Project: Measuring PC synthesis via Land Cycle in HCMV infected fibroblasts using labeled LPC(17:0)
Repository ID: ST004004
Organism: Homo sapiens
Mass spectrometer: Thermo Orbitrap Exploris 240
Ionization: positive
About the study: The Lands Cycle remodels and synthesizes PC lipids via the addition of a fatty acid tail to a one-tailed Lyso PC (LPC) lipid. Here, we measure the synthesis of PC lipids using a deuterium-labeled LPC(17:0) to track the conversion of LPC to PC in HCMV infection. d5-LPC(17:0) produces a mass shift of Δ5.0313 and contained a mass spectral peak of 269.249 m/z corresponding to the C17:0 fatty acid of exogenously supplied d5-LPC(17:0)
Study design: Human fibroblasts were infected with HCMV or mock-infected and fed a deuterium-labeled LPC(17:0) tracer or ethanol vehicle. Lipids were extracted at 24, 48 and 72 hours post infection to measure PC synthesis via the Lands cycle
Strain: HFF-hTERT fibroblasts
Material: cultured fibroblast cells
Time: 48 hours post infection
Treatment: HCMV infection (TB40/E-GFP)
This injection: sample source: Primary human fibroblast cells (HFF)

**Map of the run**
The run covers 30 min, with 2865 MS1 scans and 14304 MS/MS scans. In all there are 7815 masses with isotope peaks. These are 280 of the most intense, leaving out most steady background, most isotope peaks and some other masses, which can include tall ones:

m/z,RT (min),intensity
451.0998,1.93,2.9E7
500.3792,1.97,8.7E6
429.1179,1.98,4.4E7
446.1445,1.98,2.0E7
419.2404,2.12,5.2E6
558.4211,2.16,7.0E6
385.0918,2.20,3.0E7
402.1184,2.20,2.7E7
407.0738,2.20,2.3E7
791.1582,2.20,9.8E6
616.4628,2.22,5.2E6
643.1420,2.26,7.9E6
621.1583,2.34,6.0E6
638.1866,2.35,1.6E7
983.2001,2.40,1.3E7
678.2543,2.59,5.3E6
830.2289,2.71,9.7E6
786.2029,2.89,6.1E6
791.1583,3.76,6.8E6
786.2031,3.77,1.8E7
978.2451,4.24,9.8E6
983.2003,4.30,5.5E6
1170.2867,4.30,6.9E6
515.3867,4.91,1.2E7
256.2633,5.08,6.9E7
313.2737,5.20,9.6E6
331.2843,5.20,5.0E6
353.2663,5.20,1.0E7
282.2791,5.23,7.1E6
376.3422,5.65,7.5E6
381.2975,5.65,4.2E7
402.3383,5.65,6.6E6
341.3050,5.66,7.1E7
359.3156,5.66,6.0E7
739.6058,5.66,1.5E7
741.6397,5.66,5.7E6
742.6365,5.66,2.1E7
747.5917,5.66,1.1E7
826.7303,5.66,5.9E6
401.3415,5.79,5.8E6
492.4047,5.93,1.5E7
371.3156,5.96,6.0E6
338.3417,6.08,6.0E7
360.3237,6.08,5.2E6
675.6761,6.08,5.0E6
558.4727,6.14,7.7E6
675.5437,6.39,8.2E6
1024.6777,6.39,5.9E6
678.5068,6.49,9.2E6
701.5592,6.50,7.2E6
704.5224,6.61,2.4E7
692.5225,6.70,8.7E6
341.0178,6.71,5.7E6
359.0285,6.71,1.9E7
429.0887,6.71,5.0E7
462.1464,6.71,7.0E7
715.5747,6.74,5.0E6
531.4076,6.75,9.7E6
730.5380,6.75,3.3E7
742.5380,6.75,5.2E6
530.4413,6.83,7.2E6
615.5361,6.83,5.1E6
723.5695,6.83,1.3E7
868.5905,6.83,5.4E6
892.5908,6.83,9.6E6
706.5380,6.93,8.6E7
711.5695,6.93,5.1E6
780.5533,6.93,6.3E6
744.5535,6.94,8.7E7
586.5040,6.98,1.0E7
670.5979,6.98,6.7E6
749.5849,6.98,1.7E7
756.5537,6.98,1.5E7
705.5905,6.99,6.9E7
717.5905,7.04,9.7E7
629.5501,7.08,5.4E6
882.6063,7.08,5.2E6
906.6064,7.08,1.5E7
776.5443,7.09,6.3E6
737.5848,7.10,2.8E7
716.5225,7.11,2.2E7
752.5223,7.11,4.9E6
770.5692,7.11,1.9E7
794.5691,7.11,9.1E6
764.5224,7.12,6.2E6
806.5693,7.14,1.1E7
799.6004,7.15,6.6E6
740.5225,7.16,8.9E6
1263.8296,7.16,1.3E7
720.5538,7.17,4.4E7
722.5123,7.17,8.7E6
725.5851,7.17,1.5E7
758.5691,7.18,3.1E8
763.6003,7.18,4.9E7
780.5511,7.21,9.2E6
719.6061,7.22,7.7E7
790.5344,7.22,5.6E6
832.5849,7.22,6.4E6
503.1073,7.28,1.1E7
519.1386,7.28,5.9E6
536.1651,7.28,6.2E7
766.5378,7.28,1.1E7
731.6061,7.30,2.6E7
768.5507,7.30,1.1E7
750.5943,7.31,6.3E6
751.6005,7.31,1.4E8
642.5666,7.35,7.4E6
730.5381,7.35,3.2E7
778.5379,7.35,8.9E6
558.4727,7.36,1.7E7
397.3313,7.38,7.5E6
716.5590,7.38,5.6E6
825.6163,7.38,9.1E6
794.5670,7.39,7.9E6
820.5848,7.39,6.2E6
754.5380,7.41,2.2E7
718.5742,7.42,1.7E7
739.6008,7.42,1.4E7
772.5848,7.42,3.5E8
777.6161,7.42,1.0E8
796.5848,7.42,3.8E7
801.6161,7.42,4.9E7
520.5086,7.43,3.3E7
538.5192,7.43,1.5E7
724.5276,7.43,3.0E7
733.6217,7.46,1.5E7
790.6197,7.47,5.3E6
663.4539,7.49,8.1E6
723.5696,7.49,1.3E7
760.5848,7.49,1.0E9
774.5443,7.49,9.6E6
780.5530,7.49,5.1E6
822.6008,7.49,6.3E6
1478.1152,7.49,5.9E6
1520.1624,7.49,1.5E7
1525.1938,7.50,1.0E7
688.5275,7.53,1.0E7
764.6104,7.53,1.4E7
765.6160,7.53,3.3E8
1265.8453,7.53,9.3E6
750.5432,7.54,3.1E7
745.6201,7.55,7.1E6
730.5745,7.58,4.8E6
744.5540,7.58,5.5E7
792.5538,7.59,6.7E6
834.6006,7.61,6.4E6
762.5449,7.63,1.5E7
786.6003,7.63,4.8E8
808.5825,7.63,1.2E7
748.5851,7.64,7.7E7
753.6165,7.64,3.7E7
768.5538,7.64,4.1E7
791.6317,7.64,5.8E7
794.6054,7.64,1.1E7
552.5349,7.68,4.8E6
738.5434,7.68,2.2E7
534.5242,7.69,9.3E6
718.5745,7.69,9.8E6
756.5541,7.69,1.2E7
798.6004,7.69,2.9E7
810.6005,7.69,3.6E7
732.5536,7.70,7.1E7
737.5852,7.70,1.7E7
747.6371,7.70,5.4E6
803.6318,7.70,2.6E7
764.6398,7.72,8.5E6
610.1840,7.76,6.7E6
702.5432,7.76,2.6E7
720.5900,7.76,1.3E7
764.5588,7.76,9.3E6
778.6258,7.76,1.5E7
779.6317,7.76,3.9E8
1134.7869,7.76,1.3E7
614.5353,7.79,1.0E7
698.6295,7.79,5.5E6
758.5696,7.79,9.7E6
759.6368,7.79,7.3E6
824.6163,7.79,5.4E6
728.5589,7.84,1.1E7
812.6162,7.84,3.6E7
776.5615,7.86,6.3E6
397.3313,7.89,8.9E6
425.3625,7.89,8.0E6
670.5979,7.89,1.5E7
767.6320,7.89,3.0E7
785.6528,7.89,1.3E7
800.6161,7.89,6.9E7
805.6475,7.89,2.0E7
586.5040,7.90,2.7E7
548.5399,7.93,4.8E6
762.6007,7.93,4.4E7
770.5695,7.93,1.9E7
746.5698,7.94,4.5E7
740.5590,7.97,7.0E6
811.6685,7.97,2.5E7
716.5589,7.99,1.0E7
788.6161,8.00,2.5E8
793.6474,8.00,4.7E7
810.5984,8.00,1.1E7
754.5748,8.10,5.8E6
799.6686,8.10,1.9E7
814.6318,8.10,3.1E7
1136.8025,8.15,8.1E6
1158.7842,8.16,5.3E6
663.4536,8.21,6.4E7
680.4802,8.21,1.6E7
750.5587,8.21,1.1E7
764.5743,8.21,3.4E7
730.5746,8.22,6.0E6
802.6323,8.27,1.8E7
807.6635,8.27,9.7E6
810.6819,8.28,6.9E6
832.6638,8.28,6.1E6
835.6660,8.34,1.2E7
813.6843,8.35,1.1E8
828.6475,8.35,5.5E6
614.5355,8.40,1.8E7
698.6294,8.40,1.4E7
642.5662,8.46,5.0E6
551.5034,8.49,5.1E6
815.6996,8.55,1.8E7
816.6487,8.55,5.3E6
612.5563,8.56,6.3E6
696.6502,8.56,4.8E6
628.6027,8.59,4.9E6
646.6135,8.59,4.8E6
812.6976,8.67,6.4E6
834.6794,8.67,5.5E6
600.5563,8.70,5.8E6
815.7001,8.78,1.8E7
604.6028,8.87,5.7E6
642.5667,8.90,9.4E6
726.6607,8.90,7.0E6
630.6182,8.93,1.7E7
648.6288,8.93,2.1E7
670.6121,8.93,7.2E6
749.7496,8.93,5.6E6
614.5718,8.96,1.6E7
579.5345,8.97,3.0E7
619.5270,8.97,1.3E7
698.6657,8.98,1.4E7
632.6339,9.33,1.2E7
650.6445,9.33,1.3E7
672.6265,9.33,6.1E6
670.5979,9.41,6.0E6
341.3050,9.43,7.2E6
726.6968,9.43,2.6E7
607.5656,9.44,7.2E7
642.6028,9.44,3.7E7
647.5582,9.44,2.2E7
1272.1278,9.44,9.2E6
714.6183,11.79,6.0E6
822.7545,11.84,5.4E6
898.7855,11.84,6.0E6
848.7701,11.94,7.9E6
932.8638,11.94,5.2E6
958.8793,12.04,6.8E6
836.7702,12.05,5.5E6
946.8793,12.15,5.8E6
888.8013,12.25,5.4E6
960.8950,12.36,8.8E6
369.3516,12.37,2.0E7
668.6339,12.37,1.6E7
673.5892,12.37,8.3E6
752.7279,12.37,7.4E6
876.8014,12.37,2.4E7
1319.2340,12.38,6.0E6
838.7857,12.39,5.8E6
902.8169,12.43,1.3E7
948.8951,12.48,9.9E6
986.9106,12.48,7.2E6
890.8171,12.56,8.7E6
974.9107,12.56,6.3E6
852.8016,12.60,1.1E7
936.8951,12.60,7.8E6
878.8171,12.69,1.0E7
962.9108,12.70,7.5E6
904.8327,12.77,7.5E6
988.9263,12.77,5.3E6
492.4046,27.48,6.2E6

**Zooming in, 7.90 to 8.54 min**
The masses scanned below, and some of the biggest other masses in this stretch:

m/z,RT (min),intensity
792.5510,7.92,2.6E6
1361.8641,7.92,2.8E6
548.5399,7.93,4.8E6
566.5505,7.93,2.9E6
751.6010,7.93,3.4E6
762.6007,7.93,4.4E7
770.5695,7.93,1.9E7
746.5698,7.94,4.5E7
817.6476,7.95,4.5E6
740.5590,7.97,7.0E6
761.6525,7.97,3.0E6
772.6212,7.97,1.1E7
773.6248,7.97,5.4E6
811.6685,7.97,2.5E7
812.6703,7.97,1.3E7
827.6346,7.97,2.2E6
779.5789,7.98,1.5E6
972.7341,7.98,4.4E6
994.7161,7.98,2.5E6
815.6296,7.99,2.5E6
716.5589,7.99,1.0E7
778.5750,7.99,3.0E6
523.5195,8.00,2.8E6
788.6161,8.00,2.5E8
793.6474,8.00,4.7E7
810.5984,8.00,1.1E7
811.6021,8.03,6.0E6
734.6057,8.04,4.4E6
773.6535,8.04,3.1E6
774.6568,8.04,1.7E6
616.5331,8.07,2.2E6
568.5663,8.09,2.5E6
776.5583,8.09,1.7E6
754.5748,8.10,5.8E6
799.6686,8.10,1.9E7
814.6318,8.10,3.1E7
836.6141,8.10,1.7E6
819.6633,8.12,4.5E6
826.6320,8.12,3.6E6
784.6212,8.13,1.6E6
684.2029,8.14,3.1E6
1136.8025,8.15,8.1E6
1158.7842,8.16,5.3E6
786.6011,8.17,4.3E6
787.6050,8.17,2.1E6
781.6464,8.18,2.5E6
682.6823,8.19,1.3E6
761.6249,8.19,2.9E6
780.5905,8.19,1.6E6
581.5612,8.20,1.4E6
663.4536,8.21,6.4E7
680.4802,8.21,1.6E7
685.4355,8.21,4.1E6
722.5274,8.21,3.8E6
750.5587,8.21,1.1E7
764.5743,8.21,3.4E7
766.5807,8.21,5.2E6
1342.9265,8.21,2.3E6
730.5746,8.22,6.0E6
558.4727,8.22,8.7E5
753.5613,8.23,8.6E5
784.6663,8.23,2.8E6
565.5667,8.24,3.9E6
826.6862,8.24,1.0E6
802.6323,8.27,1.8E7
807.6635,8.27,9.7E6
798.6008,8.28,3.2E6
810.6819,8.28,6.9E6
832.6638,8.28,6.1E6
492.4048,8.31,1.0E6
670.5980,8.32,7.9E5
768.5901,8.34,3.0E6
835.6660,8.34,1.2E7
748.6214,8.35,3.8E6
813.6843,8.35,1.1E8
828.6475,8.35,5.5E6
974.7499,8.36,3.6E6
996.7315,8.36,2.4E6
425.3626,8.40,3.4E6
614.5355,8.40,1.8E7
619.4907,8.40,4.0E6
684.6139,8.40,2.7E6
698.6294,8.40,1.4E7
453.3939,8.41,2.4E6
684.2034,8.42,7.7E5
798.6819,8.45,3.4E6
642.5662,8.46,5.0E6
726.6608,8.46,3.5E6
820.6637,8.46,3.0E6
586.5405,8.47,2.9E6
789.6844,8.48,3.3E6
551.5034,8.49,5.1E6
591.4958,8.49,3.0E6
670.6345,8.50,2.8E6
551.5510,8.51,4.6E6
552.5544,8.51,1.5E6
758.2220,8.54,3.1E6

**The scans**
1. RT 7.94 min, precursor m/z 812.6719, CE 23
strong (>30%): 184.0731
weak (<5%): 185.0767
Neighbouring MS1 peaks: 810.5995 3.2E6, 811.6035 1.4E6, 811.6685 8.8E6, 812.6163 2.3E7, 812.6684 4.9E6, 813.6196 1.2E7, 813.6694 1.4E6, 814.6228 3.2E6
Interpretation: Likely the lipid SM 42:3;O2 (C47H91N2O6P, [M+H]+). The selected precursor is its M+1 isotope peak. The spectrum may be mixed.

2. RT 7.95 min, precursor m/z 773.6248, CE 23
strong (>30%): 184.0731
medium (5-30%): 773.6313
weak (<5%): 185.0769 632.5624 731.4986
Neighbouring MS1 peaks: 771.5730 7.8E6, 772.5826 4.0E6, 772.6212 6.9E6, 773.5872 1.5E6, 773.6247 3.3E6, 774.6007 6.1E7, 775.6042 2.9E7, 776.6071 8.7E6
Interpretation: Likely the lipid PC O-36:2 (C44H86NO7P, [M+H]+). The selected precursor is its M+1 isotope peak.

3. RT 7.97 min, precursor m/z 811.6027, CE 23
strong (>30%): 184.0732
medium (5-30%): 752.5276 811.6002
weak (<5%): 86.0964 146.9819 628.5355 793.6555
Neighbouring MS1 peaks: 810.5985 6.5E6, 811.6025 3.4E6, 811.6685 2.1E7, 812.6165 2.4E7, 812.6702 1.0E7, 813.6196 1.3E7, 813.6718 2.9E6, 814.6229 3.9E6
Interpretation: Likely the lipid PC 38:4 (C46H84NO8P, [M+H]+). The selected precursor is its M+1 isotope peak. The spectrum may be mixed.

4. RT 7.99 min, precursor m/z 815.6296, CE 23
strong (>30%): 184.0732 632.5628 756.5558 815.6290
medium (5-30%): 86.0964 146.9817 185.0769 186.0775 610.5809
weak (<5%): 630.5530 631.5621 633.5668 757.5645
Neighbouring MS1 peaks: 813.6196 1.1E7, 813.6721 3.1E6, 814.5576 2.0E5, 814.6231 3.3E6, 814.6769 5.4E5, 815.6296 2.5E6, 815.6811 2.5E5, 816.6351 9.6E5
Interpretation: Precursor loses C3H9N to 756.5558. Formula: undetermined. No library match.

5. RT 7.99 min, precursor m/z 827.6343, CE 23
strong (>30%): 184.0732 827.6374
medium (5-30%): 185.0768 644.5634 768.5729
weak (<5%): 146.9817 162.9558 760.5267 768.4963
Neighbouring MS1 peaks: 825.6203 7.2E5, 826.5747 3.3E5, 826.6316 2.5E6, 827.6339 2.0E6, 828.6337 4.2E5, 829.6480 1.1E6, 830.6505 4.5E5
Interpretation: Tentative composition C47H89NO8P+.

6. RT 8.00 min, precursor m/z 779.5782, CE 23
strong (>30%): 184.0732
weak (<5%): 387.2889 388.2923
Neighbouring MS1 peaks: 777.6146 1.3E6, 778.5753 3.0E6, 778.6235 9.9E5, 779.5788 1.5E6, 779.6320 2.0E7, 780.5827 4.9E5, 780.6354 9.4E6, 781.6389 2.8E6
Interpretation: The ion is C45H81NO7P+. The selected precursor is its M+1 isotope peak. The spectrum may be mixed.

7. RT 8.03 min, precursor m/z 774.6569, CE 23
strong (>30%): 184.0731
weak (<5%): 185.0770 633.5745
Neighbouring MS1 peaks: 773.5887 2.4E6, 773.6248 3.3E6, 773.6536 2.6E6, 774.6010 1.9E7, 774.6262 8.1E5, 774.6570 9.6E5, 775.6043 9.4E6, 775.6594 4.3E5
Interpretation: Likely the lipid SM 39:1;O2 (C44H89N2O6P, [M+H]+). The selected precursor is its M+1 isotope peak. The spectrum may be mixed.

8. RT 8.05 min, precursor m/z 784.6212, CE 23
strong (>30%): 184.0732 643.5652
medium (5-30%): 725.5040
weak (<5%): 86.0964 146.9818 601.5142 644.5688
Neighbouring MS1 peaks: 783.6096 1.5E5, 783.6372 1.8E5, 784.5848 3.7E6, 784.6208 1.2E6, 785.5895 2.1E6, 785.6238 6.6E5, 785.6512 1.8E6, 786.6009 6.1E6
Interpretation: Tentatively the lipid PC 37:1 (C45H88NO8P, [M+H-H2O]+). This ion alone may not settle the call. The spectrum may be mixed.
Annotated peaks: m/z 184.0732 C5H15NO4P+ | m/z 643.5652 C42H75O4+

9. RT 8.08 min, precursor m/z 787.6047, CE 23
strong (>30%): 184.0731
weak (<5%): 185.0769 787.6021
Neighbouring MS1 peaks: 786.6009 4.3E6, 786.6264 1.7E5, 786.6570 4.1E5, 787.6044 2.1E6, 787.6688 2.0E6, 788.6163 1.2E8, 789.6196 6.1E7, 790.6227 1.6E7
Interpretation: The ion is C44H85NO8P+. The selected precursor is its M+1 isotope peak.

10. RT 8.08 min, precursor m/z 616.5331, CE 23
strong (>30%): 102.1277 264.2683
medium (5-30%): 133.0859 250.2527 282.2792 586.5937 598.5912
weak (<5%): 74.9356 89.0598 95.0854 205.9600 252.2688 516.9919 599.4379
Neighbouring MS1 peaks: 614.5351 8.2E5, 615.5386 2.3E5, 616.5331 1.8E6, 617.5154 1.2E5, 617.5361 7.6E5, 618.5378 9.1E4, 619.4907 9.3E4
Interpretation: Ranked ion formulas (unconfirmed): C36H74NO4S+, score 0.19. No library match.

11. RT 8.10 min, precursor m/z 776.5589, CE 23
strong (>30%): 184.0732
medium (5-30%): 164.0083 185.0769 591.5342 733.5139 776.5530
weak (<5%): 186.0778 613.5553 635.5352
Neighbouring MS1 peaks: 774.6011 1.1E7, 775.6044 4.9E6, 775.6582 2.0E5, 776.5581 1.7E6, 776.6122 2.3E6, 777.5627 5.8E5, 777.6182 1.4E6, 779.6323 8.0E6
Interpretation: Tentative composition C43H80NNaO7P+. This ion alone may not settle the call. The spectrum may be mixed.
Annotated peaks: m/z 164.0083 C2H8NNaO4P+ | m/z 591.5342 C38H71O4+ | m/z 733.5139 C41H75NaO7P+ (loss of C2H5N) | m/z 776.5530 precursor

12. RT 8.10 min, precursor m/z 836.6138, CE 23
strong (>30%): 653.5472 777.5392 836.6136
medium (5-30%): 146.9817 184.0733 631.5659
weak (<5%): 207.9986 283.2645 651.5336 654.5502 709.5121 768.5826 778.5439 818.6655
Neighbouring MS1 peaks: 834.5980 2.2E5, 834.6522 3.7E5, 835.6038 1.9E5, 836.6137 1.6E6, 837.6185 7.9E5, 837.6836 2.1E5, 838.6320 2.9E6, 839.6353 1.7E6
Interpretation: Tentative composition C46H88NNaO8P+.
Annotated peaks: m/z 146.9817 C2H5NaO4P+ | m/z 631.5659 C41H75O4+ | m/z 777.5392 C43H79NaO8P+ (loss of C3H9N) | m/z 836.6136 precursor

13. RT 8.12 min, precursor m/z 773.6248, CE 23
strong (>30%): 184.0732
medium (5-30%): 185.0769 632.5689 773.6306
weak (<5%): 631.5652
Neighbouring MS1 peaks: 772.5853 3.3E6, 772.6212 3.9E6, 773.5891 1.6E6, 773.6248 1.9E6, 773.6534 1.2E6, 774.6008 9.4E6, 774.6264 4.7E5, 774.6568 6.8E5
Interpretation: Likely the lipid PC O-36:2 (C44H86NO7P, [M+H]+). The selected precursor is its M+1 isotope peak. The spectrum may be mixed.

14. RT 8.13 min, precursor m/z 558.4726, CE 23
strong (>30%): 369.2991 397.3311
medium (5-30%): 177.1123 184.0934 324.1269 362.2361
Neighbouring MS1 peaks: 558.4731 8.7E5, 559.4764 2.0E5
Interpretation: Tentative composition C32H64NO6+.
Annotated peaks: m/z 369.2991 C22H41O4+ | m/z 397.3311 C24H45O4+

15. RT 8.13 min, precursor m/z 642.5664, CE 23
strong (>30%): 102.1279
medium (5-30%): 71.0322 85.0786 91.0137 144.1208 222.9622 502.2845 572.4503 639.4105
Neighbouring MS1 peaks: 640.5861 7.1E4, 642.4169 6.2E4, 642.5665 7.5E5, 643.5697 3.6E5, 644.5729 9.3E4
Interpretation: The ion is C38H76NO6+. This scan alone may not settle the call. Some main peaks are unassigned, so the spectrum may be mixed.

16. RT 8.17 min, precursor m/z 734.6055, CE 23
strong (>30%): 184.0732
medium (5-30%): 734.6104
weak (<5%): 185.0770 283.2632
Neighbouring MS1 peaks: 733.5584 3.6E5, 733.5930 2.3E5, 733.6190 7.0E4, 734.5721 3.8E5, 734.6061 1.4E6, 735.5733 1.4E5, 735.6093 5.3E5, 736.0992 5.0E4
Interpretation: Likely the lipid PC O-33:0 (C41H84NO7P, [M+H]+).
Annotated peaks: m/z 184.0732 C5H15NO4P+ | m/z 734.6104 precursor

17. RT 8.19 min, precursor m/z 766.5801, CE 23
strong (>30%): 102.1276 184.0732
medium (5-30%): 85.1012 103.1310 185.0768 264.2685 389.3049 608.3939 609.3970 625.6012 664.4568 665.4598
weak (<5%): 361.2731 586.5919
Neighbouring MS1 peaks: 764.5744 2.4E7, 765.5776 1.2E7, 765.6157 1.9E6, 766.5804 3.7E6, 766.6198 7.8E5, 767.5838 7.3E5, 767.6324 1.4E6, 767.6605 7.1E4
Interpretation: Formula: undetermined. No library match.

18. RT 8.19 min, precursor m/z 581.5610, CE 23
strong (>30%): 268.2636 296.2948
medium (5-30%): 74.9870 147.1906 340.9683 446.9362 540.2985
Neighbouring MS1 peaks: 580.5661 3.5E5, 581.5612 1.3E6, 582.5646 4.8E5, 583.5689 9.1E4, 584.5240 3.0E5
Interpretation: Ranked ion formulas (unconfirmed): C36H73N2O3+, score 0.34. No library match.

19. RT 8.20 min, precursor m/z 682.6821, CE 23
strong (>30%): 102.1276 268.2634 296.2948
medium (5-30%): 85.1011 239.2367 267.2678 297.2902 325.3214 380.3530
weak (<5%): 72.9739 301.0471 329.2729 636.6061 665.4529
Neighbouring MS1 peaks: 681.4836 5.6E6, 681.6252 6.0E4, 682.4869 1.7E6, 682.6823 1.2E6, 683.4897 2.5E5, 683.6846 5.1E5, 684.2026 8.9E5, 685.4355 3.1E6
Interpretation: Ranked ion formulas (unconfirmed): C42H88N3O3+, score 0.52. Under C42H88N3O3+: fragment formulas: 325.3214 C20H41N2O+, 297.2902 C18H37N2O+, 296.2948 C19H38NO+, 268.2634 C17H34NO+, 267.2678 C18H35O+, 239.2367 C16H31O+, 102.1276 C6H16N+, 85.1011 C6H13+. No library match. The spectrum may be mixed.

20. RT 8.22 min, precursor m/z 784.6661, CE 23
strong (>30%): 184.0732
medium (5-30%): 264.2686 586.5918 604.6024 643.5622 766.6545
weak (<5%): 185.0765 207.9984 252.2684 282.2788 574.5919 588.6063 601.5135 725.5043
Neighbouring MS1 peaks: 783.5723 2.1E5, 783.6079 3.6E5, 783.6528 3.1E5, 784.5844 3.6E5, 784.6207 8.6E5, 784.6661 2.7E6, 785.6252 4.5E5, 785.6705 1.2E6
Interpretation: Precursor loses H2O to 766.6545, C6H12O6 to 604.6024. Formula: undetermined. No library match.

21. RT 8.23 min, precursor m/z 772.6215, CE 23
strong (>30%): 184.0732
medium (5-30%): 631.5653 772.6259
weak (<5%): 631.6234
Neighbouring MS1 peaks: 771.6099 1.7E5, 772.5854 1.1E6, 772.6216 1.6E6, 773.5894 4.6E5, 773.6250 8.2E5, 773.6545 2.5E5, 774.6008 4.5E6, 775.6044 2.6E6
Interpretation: Likely formula C44H86NO7P ([M+H]+, ion C44H87NO7P+).
Annotated peaks: m/z 184.0732 C5H15NO4P+ | m/z 631.5653 C41H75O4+ | m/z 772.6259 precursor

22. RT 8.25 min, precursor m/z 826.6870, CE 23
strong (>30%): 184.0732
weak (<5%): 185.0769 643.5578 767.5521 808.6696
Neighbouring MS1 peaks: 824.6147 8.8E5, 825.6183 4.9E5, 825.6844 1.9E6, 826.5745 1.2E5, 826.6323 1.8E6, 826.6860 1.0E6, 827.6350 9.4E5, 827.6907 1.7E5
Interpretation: Likely the lipid SM 43:3;O2 (C48H93N2O6P, [M+H]+). The selected precursor is its M+1 isotope peak. The spectrum may be mixed.

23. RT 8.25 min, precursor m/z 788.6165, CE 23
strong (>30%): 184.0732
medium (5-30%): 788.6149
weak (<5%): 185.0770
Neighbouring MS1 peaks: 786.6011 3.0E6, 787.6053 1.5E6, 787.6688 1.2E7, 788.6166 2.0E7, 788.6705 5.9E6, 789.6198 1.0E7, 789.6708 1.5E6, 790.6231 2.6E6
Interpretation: Lipid PC 36:1 (C44H86NO8P, [M+H]+); chains and positions are not fixed.
Annotated peaks: m/z 184.0732 C5H15NO4P+ | m/z 788.6149 precursor

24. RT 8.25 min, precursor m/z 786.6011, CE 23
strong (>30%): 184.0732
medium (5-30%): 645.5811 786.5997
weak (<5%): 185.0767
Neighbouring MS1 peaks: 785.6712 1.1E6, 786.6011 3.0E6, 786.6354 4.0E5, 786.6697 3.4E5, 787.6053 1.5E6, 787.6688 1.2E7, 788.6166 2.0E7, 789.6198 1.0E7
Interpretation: Tentative composition C44H85NO8P+.
Annotated peaks: m/z 184.0732 C5H15NO4P+ | m/z 645.5811 C42H77O4+ | m/z 786.5997 precursor

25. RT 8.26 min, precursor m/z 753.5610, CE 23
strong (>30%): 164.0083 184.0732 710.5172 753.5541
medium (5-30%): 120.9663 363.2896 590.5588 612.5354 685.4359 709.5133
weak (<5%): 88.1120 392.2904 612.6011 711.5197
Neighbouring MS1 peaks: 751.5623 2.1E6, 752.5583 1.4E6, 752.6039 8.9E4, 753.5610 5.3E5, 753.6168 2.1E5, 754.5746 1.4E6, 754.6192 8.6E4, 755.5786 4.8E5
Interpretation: Tentative composition C41H80NNaO7P+. The selected precursor is its M+1 isotope peak.

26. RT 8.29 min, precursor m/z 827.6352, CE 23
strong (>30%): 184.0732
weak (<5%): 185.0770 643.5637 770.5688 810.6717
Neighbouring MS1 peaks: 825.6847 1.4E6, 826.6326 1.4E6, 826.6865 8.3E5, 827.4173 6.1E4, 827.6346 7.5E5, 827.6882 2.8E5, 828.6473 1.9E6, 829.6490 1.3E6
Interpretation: Tentative composition C47H89NO8P+.

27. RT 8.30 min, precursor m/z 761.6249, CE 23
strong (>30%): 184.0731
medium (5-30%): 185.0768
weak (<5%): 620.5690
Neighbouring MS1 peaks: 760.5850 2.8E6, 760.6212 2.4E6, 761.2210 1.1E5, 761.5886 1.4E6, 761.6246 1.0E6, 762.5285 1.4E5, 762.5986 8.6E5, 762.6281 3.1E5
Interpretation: Likely the lipid PC O-35:1 (C43H86NO7P, [M+H]+). The selected precursor is its M+1 isotope peak. The spectrum may be mixed.

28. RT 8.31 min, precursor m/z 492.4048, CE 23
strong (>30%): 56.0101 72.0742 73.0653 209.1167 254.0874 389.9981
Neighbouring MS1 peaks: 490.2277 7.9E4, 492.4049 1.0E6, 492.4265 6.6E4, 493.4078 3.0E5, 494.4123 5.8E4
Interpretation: Tentative composition C30H54NO4+. This scan alone may not settle the call. Some main peaks are unassigned, so the spectrum may be mixed.

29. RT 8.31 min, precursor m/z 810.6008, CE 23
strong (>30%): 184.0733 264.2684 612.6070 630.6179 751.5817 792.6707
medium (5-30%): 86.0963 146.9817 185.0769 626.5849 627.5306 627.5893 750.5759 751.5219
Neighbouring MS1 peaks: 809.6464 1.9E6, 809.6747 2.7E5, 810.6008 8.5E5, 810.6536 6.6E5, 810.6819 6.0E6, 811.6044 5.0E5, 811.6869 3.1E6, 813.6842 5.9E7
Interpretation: Elutes with scan 23, and together they fit one molecule, C44H86NO8P, as [M+H]+ there and [M+Na]+ here. Without that clue: Tentative composition C46H85NO8P+. The spectrum may be mixed.
Annotated peaks: m/z 86.0963 C5H12N+ | m/z 184.0733 C5H15NO4P+ | m/z 264.2684 C18H34N+ | m/z 612.6070 C42H78NO+ | m/z 630.6179 C42H80NO2+

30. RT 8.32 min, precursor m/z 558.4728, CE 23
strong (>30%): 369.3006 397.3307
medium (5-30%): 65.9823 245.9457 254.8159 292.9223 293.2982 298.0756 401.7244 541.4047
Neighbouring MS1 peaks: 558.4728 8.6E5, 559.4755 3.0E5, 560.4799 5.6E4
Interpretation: Tentative composition C32H64NO6+.
Annotated peaks: m/z 369.3006 C22H41O4+ | m/z 397.3307 C24H45O4+

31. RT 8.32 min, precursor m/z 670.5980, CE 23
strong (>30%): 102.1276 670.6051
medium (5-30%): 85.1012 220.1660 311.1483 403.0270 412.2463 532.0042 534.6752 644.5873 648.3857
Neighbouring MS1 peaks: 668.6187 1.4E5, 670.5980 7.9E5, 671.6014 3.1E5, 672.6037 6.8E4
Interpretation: Ranked ion formulas (unconfirmed): C40H80NO6+, score 0.64. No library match.

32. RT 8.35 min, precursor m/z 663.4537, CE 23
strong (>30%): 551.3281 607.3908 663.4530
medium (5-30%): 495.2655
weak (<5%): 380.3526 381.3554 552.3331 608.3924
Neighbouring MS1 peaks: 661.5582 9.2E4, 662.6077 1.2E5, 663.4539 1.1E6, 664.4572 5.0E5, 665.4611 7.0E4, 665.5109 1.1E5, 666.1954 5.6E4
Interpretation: Likely Tris(2,4-di-tert-butylphenyl)phosphate, CC(C)(C)c1ccc(OP(=O)(Oc2ccc(C(C)(C)C)cc2C(C)(C)C)Oc2ccc(C(C)(C)C)cc2C(C)(C)C)c(C(C)(C)C)c1 (C42H63O4P, [M+H]+).
Annotated peaks: m/z 495.2655 C30H40O4P+ | m/z 551.3281 C34H48O4P+ | m/z 607.3908 C38H56O4P+ (loss of C4H8) | m/z 663.4530 precursor
Structure candidates for C42H63O4P [M+H]+, most likely first: Tris(2,4-di-tert-butylphenyl)phosphate, CC(C)(C)c1ccc(OP(=O)(Oc2ccc(C(C)(C)C)cc2C(C)(C)C)Oc2ccc(C(C)(C)C)cc2C(C)(C)C)c(C(C)(C)C)c1 (78%) | none of these (22%)

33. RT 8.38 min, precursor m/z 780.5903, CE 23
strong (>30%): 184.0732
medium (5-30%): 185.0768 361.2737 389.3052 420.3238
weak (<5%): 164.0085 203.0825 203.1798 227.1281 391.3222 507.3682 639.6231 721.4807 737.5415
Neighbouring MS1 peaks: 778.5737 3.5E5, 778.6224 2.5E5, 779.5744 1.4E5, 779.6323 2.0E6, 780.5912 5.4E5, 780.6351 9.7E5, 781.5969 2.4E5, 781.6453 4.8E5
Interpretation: The ion is C45H83NO7P+. Class: Glycerophospholipids. This scan alone may not settle the call. The spectrum may be mixed.
Annotated peaks: m/z 184.0732 C5H15NO4P+ | m/z 361.2737 C23H37O3+ | m/z 389.3052 C25H41O3+ | m/z 420.3238 C22H47NO4P+

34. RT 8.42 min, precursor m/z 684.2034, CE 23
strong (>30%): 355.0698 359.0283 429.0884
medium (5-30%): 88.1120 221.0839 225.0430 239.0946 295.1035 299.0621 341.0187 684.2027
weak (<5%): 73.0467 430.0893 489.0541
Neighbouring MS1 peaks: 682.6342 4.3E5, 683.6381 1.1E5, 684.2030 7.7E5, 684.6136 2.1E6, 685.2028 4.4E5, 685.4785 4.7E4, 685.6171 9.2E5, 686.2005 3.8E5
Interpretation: Likely siloxane background ion. The spectrum may be mixed.

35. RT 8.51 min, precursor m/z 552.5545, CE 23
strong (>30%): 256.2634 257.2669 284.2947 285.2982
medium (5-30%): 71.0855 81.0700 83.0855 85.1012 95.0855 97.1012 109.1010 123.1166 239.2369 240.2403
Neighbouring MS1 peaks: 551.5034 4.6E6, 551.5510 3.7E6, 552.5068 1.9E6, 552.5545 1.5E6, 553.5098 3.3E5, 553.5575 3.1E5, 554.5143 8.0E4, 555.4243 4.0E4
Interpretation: The ion is C35H71N2O2+. The selected precursor is its M+1 isotope peak. The spectrum may be mixed.

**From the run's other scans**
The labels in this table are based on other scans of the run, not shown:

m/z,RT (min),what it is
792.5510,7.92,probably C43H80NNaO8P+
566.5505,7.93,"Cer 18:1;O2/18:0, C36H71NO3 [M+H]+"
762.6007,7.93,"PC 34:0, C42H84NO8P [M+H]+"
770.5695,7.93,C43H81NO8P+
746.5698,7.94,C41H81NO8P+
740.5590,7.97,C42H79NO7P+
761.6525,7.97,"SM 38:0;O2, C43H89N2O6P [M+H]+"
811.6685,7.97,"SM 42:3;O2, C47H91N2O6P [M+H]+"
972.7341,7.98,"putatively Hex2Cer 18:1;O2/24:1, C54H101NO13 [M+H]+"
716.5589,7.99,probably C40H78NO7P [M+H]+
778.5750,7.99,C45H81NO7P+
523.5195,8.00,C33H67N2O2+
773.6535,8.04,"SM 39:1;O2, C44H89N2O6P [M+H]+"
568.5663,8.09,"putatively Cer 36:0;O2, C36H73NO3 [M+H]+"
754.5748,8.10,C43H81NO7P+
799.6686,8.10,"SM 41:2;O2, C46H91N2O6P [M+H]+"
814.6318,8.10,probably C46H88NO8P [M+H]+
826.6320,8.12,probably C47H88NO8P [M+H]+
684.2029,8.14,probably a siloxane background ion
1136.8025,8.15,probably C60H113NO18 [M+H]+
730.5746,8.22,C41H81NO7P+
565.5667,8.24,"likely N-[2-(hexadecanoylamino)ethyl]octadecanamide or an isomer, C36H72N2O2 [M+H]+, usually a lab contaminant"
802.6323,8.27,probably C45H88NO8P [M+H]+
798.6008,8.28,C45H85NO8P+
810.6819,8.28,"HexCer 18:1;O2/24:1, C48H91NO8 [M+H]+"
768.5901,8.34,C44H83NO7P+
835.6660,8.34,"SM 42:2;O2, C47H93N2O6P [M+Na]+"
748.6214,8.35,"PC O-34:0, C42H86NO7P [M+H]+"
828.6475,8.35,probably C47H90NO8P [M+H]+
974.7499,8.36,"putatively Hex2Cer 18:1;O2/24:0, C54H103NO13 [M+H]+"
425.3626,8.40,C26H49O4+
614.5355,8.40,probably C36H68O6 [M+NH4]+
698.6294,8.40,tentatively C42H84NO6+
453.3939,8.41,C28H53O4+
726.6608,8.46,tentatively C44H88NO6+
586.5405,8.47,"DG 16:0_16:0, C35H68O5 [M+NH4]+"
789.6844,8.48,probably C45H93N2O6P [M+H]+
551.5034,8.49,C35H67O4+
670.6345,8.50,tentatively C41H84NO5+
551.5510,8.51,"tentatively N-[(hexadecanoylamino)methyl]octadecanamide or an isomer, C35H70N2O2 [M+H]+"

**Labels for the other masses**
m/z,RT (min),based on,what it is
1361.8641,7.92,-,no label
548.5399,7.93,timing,probably [M+H-H2O]+ of the molecule that gives 566.5505 (Cer 18:1;O2/18:0)
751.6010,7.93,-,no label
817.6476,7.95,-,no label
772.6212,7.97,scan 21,probably C44H86NO7P [M+H]+
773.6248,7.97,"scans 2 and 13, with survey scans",probably an isotope peak of 772.6212
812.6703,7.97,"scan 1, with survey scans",probably an isotope peak of 811.6685
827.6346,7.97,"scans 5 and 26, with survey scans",probably an isotope peak of 826.6320
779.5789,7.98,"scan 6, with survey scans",probably an isotope peak of 778.5750
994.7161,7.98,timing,probably [M+Na]+ of the molecule that gives 972.7341 (putatively Hex2Cer 18:1;O2/24:1)
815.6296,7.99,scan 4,no label
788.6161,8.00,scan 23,"PC 36:1, C44H86NO8P [M+H]+"
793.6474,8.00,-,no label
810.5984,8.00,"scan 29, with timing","tentatively C46H85NO8P+ (the spectrum may be mixed), though it may just be [M+Na]+ of the molecule that gives 788.6161 (PC 36:1)"
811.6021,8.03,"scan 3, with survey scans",probably an isotope peak of 810.5984
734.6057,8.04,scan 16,"likely PC O-33:0, C41H84NO7P [M+H]+"
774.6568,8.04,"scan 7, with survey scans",probably an isotope peak of 773.6535
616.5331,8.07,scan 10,no label
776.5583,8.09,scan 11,tentatively C43H80NNaO7P+ (the spectrum may be mixed)
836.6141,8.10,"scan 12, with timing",probably [M+Na]+ of the molecule that gives 814.6318 (C46H88NO8P)
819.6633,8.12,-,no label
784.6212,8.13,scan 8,"tentatively PC 37:1, C45H88NO8P [M+H-H2O]+ (the spectrum may be mixed)"
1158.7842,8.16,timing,probably [M+Na]+ of the molecule that gives 1136.8025 (C60H113NO18)
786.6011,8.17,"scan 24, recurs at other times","tentatively C44H85NO8P+ (perhaps background, or a peak's tail)"
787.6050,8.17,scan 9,perhaps an isotope peak of C44H85NO8P+
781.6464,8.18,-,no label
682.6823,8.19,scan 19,no label
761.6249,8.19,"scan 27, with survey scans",probably an isotope peak of 760.6214
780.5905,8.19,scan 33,probably C45H83NO7P+ (the spectrum may be mixed)
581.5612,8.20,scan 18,no label
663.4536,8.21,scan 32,"likely Tris(2,4-di-tert-butylphenyl)phosphate, C42H63O4P [M+H]+, usually a lab contaminant"
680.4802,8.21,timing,"probably [M+NH4]+ of the molecule that gives 663.4536 (likely Tris(2,4-di-tert-butylphenyl)phosphate), usually a lab contaminant"
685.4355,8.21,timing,"probably [M+Na]+ of the molecule that gives 663.4536 (likely Tris(2,4-di-tert-butylphenyl)phosphate), usually a lab contaminant"
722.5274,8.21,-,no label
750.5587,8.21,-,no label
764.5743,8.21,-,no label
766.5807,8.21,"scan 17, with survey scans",probably an isotope peak of 764.5743
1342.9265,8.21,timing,"probably [2M+NH4]+ of the molecule that gives 663.4536 (likely Tris(2,4-di-tert-butylphenyl)phosphate), usually a lab contaminant"
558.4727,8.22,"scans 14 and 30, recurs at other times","tentatively C32H64NO6+ (perhaps background, or a peak's tail)"
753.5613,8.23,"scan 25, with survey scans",probably an isotope peak of 750.5587
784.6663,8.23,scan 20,no label
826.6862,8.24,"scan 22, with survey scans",probably an isotope peak of 825.6847
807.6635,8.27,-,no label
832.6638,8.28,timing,probably [M+Na]+ of the molecule that gives 810.6819 (HexCer 18:1;O2/24:1)
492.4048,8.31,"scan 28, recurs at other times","tentatively C30H54NO4+ (the spectrum may be mixed) (perhaps background, or a peak's tail)"
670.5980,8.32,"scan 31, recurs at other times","no label (perhaps background, or a peak's tail)"
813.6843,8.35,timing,probably [M+H]+ of the molecule that gives 835.6660 (SM 42:2;O2)
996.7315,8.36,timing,probably [M+Na]+ of the molecule that gives 974.7499 (putatively Hex2Cer 18:1;O2/24:0)
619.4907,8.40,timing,probably [M+Na]+ of the molecule that gives 614.5355 (C36H68O6)
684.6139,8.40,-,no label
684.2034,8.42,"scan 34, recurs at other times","probably a siloxane background ion (perhaps background, or a peak's tail)"
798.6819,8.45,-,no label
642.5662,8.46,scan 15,probably C38H76NO6+ (the spectrum may be mixed)
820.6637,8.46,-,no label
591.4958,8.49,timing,probably [M+Na]+ of the molecule that gives 586.5405 (DG 16:0_16:0)
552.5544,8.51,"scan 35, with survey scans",probably an isotope peak of 551.5510
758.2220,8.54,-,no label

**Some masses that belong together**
- At 7.93 min, 2 masses probably come from one molecule, Cer 18:1;O2/18:0 (C36H71NO3): 566.5505 [M+H]+ and 548.5399 [M+H-H2O]+.
- At 7.98 min, 2 masses probably come from one molecule, putatively Hex2Cer 18:1;O2/24:1 (C54H101NO13): 972.7341 [M+H]+ and 994.7161 [M+Na]+.
- At 8.10 min, 2 masses probably come from one molecule, C46H88NO8P: 814.6318 [M+H]+ and 836.6141 [M+Na]+.
- At 8.15 min, 2 masses probably come from one molecule, C60H113NO18: 1136.8025 [M+H]+ and 1158.7842 [M+Na]+.
- At 8.21 min, 4 masses probably come from one molecule, likely Tris(2,4-di-tert-butylphenyl)phosphate (C42H63O4P), usually a lab contaminant: 663.4536 [M+H]+, 685.4355 [M+Na]+, 680.4802 [M+NH4]+ and 1342.9265 [2M+NH4]+.
- At 8.28 min, 2 masses probably come from one molecule, HexCer 18:1;O2/24:1 (C48H91NO8): 810.6819 [M+H]+ and 832.6638 [M+Na]+.
- At 8.34 min, 2 masses probably come from one molecule, SM 42:2;O2 (C47H93N2O6P): 835.6660 [M+Na]+ and 813.6843 [M+H]+.
- At 8.36 min, 2 masses probably come from one molecule, putatively Hex2Cer 18:1;O2/24:0 (C54H103NO13): 974.7499 [M+H]+ and 996.7315 [M+Na]+.
- At 8.40 min, 2 masses probably come from one molecule, C36H68O6: 614.5355 [M+NH4]+ and 619.4907 [M+Na]+.
- At 8.47 min, 2 masses probably come from one molecule, DG 16:0_16:0 (C35H68O5): 586.5405 [M+NH4]+ and 591.4958 [M+Na]+.